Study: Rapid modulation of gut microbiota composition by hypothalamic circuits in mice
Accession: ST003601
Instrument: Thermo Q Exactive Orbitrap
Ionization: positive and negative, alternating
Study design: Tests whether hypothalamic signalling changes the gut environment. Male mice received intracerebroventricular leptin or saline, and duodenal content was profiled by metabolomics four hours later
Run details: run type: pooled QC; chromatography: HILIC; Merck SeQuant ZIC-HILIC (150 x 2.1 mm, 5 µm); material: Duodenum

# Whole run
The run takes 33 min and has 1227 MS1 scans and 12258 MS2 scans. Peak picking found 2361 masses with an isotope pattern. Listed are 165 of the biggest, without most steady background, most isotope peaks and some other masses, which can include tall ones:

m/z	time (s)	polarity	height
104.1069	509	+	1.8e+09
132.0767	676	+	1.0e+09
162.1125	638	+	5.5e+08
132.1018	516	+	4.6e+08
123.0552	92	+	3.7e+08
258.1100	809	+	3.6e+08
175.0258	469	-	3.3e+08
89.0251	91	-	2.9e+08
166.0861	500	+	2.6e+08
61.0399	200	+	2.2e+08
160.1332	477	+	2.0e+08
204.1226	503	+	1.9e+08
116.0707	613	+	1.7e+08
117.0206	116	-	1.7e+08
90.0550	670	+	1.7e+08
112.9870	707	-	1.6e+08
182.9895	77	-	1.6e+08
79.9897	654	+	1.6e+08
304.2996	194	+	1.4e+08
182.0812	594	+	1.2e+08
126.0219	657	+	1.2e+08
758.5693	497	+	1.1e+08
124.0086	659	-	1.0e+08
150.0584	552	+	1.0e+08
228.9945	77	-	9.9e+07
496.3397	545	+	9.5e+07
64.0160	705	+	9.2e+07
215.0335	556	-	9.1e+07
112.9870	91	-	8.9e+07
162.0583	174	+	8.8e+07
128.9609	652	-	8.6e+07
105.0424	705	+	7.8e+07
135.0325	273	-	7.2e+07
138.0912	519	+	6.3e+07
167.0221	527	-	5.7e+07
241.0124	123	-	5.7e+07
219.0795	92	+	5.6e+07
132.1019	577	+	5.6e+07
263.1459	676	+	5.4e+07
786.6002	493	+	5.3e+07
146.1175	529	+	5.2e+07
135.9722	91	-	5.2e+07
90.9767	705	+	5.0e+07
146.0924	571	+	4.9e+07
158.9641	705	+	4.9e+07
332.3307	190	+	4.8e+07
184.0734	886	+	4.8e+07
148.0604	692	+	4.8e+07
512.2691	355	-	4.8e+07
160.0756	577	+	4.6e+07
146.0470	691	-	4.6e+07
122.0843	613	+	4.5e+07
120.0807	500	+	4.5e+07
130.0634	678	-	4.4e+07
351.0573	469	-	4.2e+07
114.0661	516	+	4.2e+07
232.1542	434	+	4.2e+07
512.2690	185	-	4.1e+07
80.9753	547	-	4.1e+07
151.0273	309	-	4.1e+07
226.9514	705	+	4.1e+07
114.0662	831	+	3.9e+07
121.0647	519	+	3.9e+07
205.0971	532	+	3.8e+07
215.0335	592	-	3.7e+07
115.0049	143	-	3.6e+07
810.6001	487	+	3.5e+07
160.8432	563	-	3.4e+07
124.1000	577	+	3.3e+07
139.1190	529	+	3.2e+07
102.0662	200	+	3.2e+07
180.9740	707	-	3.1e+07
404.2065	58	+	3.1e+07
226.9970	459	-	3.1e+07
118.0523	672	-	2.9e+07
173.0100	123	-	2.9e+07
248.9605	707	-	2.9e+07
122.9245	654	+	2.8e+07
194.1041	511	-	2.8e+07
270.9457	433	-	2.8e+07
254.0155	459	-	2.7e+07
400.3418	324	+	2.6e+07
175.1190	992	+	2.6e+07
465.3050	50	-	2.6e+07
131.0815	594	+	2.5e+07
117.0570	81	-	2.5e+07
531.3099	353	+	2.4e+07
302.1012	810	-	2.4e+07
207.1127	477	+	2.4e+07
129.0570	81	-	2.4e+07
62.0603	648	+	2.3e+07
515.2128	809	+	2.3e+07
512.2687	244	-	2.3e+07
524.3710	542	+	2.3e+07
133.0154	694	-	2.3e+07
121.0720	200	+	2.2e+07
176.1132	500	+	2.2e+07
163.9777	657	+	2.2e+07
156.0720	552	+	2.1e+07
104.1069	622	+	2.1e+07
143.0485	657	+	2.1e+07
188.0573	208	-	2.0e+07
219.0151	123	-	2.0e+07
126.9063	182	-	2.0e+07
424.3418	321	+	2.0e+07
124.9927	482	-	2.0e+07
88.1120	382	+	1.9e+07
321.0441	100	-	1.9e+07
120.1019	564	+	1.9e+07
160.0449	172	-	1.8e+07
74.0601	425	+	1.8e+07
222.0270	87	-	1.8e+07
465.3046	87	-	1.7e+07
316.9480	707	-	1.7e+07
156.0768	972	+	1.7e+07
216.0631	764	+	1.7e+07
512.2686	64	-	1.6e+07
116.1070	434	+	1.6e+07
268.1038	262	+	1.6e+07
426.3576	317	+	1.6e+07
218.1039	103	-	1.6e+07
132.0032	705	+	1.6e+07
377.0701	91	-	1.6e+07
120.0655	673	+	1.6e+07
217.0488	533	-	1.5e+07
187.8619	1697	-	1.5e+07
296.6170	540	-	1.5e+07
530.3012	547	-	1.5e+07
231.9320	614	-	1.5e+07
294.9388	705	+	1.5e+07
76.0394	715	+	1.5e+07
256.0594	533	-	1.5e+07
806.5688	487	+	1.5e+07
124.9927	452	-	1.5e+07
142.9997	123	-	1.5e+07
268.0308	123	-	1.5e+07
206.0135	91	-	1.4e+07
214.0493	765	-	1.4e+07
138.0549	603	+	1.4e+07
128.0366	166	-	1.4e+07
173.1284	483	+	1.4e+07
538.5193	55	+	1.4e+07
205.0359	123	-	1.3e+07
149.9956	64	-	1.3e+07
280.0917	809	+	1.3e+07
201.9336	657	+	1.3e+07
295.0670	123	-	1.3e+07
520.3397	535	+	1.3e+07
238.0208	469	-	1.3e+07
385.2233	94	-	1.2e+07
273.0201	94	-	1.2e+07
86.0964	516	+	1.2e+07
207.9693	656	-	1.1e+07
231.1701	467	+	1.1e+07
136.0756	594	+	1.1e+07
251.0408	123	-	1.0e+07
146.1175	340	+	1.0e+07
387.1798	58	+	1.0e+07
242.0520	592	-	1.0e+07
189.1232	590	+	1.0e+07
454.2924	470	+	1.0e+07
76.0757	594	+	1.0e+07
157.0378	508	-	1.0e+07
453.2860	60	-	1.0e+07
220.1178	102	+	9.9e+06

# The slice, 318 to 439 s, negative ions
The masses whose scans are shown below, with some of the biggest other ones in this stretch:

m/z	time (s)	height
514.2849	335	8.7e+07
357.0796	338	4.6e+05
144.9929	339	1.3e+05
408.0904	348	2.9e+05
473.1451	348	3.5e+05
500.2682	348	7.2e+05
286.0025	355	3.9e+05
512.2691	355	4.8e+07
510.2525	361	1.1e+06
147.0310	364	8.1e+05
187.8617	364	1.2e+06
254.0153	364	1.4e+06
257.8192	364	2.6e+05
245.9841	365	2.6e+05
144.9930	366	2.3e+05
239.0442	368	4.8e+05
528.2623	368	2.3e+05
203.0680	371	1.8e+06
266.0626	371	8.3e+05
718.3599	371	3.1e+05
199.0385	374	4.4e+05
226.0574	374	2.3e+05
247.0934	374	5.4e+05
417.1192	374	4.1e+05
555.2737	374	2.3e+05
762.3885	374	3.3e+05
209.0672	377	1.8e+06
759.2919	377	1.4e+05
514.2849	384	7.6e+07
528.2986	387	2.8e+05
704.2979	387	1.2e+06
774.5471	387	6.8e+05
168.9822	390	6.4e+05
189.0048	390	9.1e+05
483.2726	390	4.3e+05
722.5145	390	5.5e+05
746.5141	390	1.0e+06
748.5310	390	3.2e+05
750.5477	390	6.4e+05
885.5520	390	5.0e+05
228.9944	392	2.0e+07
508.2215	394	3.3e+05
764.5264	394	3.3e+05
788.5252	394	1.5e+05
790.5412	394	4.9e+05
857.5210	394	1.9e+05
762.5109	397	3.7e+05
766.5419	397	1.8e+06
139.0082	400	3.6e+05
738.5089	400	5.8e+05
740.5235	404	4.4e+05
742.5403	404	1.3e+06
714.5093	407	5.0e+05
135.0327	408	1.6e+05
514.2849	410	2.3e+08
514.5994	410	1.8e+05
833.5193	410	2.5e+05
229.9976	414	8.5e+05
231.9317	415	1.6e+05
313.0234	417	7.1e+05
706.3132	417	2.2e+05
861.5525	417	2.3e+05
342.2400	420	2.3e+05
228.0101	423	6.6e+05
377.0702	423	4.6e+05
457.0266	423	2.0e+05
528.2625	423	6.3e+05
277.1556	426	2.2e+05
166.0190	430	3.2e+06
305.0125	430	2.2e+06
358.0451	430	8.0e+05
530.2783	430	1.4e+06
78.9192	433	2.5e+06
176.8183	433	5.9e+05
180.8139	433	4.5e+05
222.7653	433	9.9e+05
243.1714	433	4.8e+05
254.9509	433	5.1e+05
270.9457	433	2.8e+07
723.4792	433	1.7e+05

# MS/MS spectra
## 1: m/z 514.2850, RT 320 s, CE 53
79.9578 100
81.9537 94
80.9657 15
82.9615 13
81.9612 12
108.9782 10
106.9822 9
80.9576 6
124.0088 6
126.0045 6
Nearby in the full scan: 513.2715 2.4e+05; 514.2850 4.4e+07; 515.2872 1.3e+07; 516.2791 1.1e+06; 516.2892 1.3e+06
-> Likely formula C26H45NO7S ([M-H]-, ion C26H44NO7S-). (p = 0.85). Class: Steroids and steroid derivatives.
Chance of each structure for C26H45NO7S [M-H]-:
  taurohyocholic acid, CC(CCC(=O)NCCS(=O)(=O)O)C1CCC2C3C(O)C(O)C4CC(O)CCC4(C)C3CCC12C (0.07)
  Taurocholic acid, CC(CCC(=O)NCCS(=O)(=O)O)C1CCC2C3C(O)CC4CC(O)CCC4(C)C3CC(O)C12C (0.06)
  CC(CCC(=O)NCCS(=O)(=O)O)C1CCC2C3(O)CCC4CC(O)CCC4(C)C3CC(O)C12C (0.04)
  not listed (0.83)
Annotated peaks:
  126.0045 = CH4NO6-
  80.9657 = HO3S-

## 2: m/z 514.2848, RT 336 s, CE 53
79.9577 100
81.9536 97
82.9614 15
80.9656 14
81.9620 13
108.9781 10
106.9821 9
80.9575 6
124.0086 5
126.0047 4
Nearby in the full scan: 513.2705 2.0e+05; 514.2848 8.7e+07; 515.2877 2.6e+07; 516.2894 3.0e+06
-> Likely formula C26H45NO7S ([M-H]-, ion C26H44NO7S-). (p = 0.85). Class: Steroids and steroid derivatives.
Chance of each structure for C26H45NO7S [M-H]-:
  taurohyocholic acid, CC(CCC(=O)NCCS(=O)(=O)O)C1CCC2C3C(O)C(O)C4CC(O)CCC4(C)C3CCC12C (0.07)
  Taurocholic acid, CC(CCC(=O)NCCS(=O)(=O)O)C1CCC2C3C(O)CC4CC(O)CCC4(C)C3CC(O)C12C (0.06)
  CC(CCC(=O)NCCS(=O)(=O)O)C1CCC2C3(O)CCC4CC(O)CCC4(C)C3CC(O)C12C (0.04)
  not listed (0.83)
Annotated peaks:
  126.0047 = CH4NO6-
  80.9656 = HO3S-

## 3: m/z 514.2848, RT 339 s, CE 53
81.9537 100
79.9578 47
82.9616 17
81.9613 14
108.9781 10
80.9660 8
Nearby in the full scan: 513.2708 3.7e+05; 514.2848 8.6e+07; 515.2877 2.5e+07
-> Best ion formula, uncertain: C26H44NO7S-. Some main peaks are unassigned, so the spectrum may be mixed.

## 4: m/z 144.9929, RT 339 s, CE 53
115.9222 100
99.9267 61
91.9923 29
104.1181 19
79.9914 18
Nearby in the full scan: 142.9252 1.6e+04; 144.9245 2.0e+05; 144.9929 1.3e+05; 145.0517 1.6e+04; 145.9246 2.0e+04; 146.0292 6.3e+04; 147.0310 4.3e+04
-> Reads as inorganic or metal-containing ion. This scan alone may not settle the call. (p = 0.78) The spectrum may be mixed.

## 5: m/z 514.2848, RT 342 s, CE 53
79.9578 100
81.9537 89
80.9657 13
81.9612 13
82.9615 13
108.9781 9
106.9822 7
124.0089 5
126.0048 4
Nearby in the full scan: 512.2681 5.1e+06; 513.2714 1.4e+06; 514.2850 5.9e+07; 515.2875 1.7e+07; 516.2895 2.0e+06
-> Likely Taurocholic acid, CC(CCC(=O)NCCS(=O)(=O)O)C1CCC2C3C(O)CC4CC(O)CCC4(C)C3CC(O)C12C or a close isomer (C26H45NO7S, [M-H]-). Some main peaks are unassigned, so the spectrum may be mixed.

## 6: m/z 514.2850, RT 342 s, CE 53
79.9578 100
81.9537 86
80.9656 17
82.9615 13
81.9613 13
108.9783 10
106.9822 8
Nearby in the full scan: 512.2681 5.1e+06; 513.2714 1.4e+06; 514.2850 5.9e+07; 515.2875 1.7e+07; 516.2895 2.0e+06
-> Likely formula C26H45NO7S ([M-H]-, ion C26H44NO7S-). (p = 0.85). Class: Steroids and steroid derivatives.
Chance of each structure for C26H45NO7S [M-H]-:
  taurohyocholic acid, CC(CCC(=O)NCCS(=O)(=O)O)C1CCC2C3C(O)C(O)C4CC(O)CCC4(C)C3CCC12C (0.07)
  Taurocholic acid, CC(CCC(=O)NCCS(=O)(=O)O)C1CCC2C3C(O)CC4CC(O)CCC4(C)C3CC(O)C12C (0.06)
  CC(CCC(=O)NCCS(=O)(=O)O)C1CCC2C3(O)CCC4CC(O)CCC4(C)C3CC(O)C12C (0.04)
  not listed (0.83)
Annotated peaks:
  80.9656 = HO3S-

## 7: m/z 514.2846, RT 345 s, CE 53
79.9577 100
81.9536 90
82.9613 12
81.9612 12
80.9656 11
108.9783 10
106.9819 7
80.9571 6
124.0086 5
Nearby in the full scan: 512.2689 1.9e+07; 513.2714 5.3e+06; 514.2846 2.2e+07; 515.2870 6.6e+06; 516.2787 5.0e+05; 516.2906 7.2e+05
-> Likely formula C26H45NO7S ([M-H]-, ion C26H44NO7S-). (p = 0.85). Class: Steroids and steroid derivatives.
Chance of each structure for C26H45NO7S [M-H]-:
  taurohyocholic acid, CC(CCC(=O)NCCS(=O)(=O)O)C1CCC2C3C(O)C(O)C4CC(O)CCC4(C)C3CCC12C (0.07)
  Taurocholic acid, CC(CCC(=O)NCCS(=O)(=O)O)C1CCC2C3C(O)CC4CC(O)CCC4(C)C3CC(O)C12C (0.06)
  CC(CCC(=O)NCCS(=O)(=O)O)C1CCC2C3(O)CCC4CC(O)CCC4(C)C3CC(O)C12C (0.04)
  not listed (0.83)
Annotated peaks:
  106.9819 = C2H3O3S-
  80.9656 = HO3S-

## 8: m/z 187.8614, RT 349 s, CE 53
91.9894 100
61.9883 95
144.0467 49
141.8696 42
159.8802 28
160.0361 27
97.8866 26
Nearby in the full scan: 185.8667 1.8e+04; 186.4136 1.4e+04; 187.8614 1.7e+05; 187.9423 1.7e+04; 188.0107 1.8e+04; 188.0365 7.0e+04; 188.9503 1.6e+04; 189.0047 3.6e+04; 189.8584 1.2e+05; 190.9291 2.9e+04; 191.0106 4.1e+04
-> Reads as inorganic or metal-containing ion. This scan alone may not settle the call. (p = 0.74)

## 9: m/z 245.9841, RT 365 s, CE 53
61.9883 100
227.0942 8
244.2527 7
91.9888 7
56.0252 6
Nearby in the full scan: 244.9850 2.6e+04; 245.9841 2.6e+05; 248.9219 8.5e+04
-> Ranked ion formulas (unconfirmed): C4H9NO7PS-, score 0.10.

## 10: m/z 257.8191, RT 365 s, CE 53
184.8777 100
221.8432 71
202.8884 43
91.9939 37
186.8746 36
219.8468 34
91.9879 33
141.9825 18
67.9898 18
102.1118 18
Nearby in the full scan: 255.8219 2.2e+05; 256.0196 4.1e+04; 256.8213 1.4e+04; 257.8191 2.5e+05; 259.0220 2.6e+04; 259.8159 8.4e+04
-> Reads as inorganic or metal-containing ion. (p = 0.80)

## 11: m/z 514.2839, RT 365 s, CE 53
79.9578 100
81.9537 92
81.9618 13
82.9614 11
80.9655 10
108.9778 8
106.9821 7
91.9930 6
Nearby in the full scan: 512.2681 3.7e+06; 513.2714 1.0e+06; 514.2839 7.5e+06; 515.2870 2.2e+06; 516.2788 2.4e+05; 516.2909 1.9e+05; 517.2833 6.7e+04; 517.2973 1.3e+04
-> Likely Taurocholic acid, CC(CCC(=O)NCCS(=O)(=O)O)C1CCC2C3C(O)CC4CC(O)CCC4(C)C3CC(O)C12C or a close isomer (C26H45NO7S, [M-H]-). Some main peaks are unassigned, so the spectrum may be mixed.

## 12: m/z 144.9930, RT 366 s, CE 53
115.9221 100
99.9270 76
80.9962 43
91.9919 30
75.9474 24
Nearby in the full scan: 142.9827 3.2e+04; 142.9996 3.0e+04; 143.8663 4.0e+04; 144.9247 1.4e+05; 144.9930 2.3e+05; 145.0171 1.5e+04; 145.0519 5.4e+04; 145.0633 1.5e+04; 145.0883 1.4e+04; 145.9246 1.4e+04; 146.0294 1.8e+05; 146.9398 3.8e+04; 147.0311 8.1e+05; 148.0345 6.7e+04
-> Reads as inorganic or metal-containing ion. (p = 0.80) The spectrum may be mixed.

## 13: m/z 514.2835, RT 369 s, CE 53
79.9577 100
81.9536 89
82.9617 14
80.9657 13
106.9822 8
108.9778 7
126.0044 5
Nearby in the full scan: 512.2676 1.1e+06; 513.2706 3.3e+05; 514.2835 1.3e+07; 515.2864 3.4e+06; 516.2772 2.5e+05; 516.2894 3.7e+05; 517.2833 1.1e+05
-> Likely formula C26H45NO7S ([M-H]-, ion C26H44NO7S-). (p = 0.85).
Chance of each structure for C26H45NO7S [M-H]-:
  taurohyocholic acid, CC(CCC(=O)NCCS(=O)(=O)O)C1CCC2C3C(O)C(O)C4CC(O)CCC4(C)C3CCC12C (0.07)
  Taurocholic acid, CC(CCC(=O)NCCS(=O)(=O)O)C1CCC2C3C(O)CC4CC(O)CCC4(C)C3CC(O)C12C (0.06)
  CC(CCC(=O)NCCS(=O)(=O)O)C1CCC2C3(O)CCC4CC(O)CCC4(C)C3CC(O)C12C (0.04)
  not listed (0.83)
Annotated peaks:
  126.0044 = CH4NO6-
  80.9657 = HO3S-

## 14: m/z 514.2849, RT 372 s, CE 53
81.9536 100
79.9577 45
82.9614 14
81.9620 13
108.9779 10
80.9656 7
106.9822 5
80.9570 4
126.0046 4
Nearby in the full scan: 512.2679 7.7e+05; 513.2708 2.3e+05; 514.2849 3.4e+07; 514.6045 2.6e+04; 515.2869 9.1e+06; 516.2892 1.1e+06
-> Best ion formula, uncertain: C26H44NO7S-. Some main peaks are unassigned, so the spectrum may be mixed.

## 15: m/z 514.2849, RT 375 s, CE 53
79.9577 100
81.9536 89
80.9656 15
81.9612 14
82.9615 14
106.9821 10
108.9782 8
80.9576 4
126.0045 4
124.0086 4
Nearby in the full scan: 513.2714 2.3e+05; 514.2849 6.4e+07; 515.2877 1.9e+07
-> Likely Taurocholic acid, CC(CCC(=O)NCCS(=O)(=O)O)C1CCC2C3C(O)CC4CC(O)CCC4(C)C3CC(O)C12C or a close isomer (C26H45NO7S, [M-H]-).

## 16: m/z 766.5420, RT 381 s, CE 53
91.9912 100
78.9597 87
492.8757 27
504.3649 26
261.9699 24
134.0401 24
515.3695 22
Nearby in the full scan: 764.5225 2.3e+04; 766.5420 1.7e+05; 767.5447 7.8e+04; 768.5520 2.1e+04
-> Best ion formula, uncertain: C43H77NO8P-. This scan alone may not settle the call. (p = 0.75).
Annotated peaks:
  78.9597 = O3P-

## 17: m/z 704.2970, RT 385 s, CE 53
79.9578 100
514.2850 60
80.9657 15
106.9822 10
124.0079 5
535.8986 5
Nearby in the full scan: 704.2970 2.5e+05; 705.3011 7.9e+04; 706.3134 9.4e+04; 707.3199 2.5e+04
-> Ranked ion formulas (unconfirmed): C39H44F2N3O5S-, score 0.26.

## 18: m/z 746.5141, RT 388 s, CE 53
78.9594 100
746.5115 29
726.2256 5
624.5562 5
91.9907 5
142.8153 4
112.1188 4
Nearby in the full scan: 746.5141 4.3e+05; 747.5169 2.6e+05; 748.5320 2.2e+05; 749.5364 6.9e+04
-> Ranked ion formulas (unconfirmed): C43H73NO7P-, score 0.60. If right, neutral C43H74NO7P, [M-H]-.

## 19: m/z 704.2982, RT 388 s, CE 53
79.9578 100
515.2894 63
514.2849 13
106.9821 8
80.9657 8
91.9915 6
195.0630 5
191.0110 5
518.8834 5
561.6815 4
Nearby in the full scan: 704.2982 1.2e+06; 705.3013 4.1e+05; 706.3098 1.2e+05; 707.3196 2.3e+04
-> Ranked ion formulas (unconfirmed): C39H44F2N3O5S-, score 0.31.

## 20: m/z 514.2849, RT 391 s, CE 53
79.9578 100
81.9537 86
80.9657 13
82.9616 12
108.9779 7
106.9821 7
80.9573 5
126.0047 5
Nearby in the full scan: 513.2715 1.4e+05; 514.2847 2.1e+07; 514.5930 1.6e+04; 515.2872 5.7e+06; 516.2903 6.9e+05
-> Likely formula C26H45NO7S ([M-H]-, ion C26H44NO7S-). (p = 0.85).
Chance of each structure for C26H45NO7S [M-H]-:
  taurohyocholic acid, CC(CCC(=O)NCCS(=O)(=O)O)C1CCC2C3C(O)C(O)C4CC(O)CCC4(C)C3CCC12C (0.07)
  Taurocholic acid, CC(CCC(=O)NCCS(=O)(=O)O)C1CCC2C3C(O)CC4CC(O)CCC4(C)C3CC(O)C12C (0.06)
  CC(CCC(=O)NCCS(=O)(=O)O)C1CCC2C3(O)CCC4CC(O)CCC4(C)C3CC(O)C12C (0.04)
  not listed (0.83)
Annotated peaks:
  126.0047 = CH4NO6-
  80.9657 = HO3S-

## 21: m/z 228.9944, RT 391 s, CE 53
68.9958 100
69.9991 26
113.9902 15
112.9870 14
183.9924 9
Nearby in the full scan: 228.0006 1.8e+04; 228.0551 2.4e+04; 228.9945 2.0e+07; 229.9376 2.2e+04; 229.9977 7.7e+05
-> The ion is C4H3F6O4-. (p = 0.97). Class: Organooxygen compounds. This scan alone may not settle the call.
Annotated peaks:
  68.9958 = CF3-

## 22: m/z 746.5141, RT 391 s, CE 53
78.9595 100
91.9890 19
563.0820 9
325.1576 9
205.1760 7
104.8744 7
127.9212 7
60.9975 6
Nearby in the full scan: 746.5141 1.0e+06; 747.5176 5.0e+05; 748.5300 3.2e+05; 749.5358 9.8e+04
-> Ranked ion formulas (unconfirmed): C43H73NO7P-, score 0.37.

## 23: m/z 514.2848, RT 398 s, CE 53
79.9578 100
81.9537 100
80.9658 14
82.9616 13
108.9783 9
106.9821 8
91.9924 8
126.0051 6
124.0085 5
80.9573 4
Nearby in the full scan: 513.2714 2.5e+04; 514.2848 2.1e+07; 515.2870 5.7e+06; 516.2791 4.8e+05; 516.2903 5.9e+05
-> Likely formula C26H45NO7S ([M-H]-, ion C26H44NO7S-). (p = 0.85). Class: Steroids and steroid derivatives.
Chance of each structure for C26H45NO7S [M-H]-:
  taurohyocholic acid, CC(CCC(=O)NCCS(=O)(=O)O)C1CCC2C3C(O)C(O)C4CC(O)CCC4(C)C3CCC12C (0.07)
  Taurocholic acid, CC(CCC(=O)NCCS(=O)(=O)O)C1CCC2C3C(O)CC4CC(O)CCC4(C)C3CC(O)C12C (0.06)
  CC(CCC(=O)NCCS(=O)(=O)O)C1CCC2C3(O)CCC4CC(O)CCC4(C)C3CC(O)C12C (0.04)
  not listed (0.83)
Annotated peaks:
  126.0051 = CH4NO6-
  124.0085 = C2H6NO3S-
  80.9658 = HO3S-

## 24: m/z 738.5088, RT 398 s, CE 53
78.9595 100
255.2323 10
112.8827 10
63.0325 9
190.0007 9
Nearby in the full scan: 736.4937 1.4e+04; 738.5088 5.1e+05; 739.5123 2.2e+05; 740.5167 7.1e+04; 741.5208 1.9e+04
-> Best ion formula, uncertain: C41H73NO8P-. This scan alone may not settle the call. (p = 0.69).
Annotated peaks:
  255.2323 = C16H31O2-
  78.9595 = O3P-

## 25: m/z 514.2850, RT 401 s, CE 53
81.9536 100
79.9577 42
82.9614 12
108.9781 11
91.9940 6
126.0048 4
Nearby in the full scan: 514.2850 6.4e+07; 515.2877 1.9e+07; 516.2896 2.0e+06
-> Best ion formula, uncertain: C26H44NO7S-. Some main peaks are unassigned, so the spectrum may be mixed.

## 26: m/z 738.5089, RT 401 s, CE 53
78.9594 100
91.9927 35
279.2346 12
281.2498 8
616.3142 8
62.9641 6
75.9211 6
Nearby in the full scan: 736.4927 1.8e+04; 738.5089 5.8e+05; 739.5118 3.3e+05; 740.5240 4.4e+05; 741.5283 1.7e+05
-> Best ion formula, uncertain: C41H73NO8P-. This scan alone may not settle the call. (p = 0.81).
Annotated peaks:
  281.2498 = C18H33O2-
  78.9594 = O3P-

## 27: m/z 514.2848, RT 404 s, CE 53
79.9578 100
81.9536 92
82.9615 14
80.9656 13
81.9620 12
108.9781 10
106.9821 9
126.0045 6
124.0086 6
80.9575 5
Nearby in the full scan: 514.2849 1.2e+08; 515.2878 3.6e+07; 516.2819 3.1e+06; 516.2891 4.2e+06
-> Likely formula C26H45NO7S ([M-H]-, ion C26H44NO7S-). (p = 0.85).
Chance of each structure for C26H45NO7S [M-H]-:
  taurohyocholic acid, CC(CCC(=O)NCCS(=O)(=O)O)C1CCC2C3C(O)C(O)C4CC(O)CCC4(C)C3CCC12C (0.07)
  Taurocholic acid, CC(CCC(=O)NCCS(=O)(=O)O)C1CCC2C3C(O)CC4CC(O)CCC4(C)C3CC(O)C12C (0.06)
  CC(CCC(=O)NCCS(=O)(=O)O)C1CCC2C3(O)CCC4CC(O)CCC4(C)C3CC(O)C12C (0.04)
  not listed (0.83)
Annotated peaks:
  126.0045 = CH4NO6-
  80.9656 = HO3S-

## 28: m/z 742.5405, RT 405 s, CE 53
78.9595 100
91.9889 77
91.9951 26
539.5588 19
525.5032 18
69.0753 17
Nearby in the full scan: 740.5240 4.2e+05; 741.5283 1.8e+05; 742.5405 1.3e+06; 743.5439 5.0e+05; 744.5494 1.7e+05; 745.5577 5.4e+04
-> Best ion formula, uncertain: C41H77NO8P-. This scan alone may not settle the call.

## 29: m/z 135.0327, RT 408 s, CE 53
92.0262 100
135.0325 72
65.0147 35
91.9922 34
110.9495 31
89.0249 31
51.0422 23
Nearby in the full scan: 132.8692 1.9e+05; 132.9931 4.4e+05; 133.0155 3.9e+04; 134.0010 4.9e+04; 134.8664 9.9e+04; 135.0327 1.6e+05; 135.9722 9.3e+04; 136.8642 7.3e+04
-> Mass differences fit HNCO to 92.0262.

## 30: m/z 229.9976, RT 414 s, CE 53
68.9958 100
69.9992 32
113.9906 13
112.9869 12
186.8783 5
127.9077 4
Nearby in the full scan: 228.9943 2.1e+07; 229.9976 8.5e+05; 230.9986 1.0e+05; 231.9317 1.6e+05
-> Best ion formula, uncertain: C4H3F6O4-. The selected precursor is its M+1 isotope peak. (p = 0.83)

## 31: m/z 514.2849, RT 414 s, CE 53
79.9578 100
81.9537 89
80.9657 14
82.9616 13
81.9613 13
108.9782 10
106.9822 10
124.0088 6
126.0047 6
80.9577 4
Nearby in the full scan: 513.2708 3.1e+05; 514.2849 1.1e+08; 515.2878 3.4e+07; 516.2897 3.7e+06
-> Likely Taurocholic acid, CC(CCC(=O)NCCS(=O)(=O)O)C1CCC2C3C(O)CC4CC(O)CCC4(C)C3CC(O)C12C or a close isomer (C26H45NO7S, [M-H]-). Some main peaks are unassigned, so the spectrum may be mixed.

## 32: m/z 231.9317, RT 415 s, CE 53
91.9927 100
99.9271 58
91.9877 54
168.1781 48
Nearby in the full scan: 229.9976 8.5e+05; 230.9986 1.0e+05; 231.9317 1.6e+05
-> Reads as inorganic or metal-containing ion. This scan alone may not settle the call. (p = 0.78)

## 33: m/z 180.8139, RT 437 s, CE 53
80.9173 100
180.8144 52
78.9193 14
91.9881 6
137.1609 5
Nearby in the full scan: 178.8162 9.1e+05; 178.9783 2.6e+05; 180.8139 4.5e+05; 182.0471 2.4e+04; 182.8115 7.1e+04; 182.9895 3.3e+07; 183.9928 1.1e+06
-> Reads as inorganic or metal-containing ion. (p = 0.65)

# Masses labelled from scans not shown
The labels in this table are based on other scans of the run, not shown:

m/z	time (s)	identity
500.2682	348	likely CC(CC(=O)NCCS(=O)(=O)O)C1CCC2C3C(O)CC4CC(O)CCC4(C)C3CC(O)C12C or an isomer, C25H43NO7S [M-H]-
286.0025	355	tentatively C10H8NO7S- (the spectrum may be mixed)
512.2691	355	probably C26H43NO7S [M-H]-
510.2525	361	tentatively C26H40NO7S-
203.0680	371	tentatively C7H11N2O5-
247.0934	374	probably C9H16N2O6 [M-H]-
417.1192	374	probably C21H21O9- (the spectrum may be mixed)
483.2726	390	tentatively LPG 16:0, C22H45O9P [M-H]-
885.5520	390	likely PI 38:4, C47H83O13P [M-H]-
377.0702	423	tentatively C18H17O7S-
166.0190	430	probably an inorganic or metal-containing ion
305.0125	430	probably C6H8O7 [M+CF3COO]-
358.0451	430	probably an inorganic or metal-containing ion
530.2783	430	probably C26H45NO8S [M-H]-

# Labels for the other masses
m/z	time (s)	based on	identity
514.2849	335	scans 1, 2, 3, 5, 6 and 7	likely Taurocholic acid or an isomer, C26H45NO7S [M-H]- (the spectrum may be mixed)
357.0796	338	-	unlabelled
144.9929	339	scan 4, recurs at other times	probably an inorganic or metal-containing ion (perhaps background, or a peak's tail)
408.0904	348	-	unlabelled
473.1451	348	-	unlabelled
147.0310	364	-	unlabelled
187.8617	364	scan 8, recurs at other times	probably an inorganic or metal-containing ion (perhaps background, or a peak's tail)
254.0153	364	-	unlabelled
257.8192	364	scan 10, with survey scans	probably an isotope peak of 255.8219
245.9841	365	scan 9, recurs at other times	unlabelled (perhaps background, or a peak's tail)
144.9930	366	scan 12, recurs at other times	probably an inorganic or metal-containing ion (perhaps background, or a peak's tail)
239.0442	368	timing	probably [M+Cl]- of the molecule that gives 203.0680 (tentatively C7H12N2O5)
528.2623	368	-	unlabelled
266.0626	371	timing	probably [M+NO3]- of the molecule that gives 203.0680 (tentatively C7H12N2O5)
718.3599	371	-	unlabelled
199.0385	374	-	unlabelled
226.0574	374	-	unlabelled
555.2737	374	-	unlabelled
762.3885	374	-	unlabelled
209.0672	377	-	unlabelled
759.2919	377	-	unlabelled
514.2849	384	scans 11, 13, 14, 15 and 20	likely Taurocholic acid or an isomer, C26H45NO7S [M-H]- (the spectrum may be mixed)
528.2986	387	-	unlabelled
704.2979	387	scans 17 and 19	unlabelled
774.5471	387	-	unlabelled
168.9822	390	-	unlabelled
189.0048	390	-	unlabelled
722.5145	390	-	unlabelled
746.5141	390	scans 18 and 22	unlabelled
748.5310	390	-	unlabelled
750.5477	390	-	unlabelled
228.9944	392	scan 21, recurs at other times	probably C4H3F6O4- (perhaps background, or a peak's tail)
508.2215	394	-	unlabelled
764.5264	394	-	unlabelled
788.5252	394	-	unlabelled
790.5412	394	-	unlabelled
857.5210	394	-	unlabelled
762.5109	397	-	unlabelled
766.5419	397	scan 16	tentatively C43H77NO8P-
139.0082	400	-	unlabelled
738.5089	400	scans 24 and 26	tentatively C41H73NO8P-
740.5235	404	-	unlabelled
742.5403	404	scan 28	tentatively C41H77NO8P-
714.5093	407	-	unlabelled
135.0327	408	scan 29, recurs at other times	unlabelled (perhaps background, or a peak's tail)
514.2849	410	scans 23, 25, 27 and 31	likely Taurocholic acid or an isomer, C26H45NO7S [M-H]- (the spectrum may be mixed)
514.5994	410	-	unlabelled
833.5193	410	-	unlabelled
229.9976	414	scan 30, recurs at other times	perhaps an isotope peak of C4H3F6O4- (perhaps background, or a peak's tail)
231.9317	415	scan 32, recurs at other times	probably an inorganic or metal-containing ion (perhaps background, or a peak's tail)
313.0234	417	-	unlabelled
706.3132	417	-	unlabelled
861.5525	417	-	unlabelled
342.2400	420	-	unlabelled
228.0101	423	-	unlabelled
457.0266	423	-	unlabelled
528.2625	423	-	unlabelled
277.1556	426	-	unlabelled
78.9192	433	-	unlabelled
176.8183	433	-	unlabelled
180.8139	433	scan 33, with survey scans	probably an isotope peak of 178.8162
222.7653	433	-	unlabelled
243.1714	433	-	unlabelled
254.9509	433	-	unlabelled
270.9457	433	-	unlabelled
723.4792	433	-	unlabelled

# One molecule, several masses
- At 371 s, 3 masses probably come from one molecule, C7H12N2O5: 203.0680 [M-H]-, 239.0442 [M+Cl]- and 266.0626 [M+NO3]-.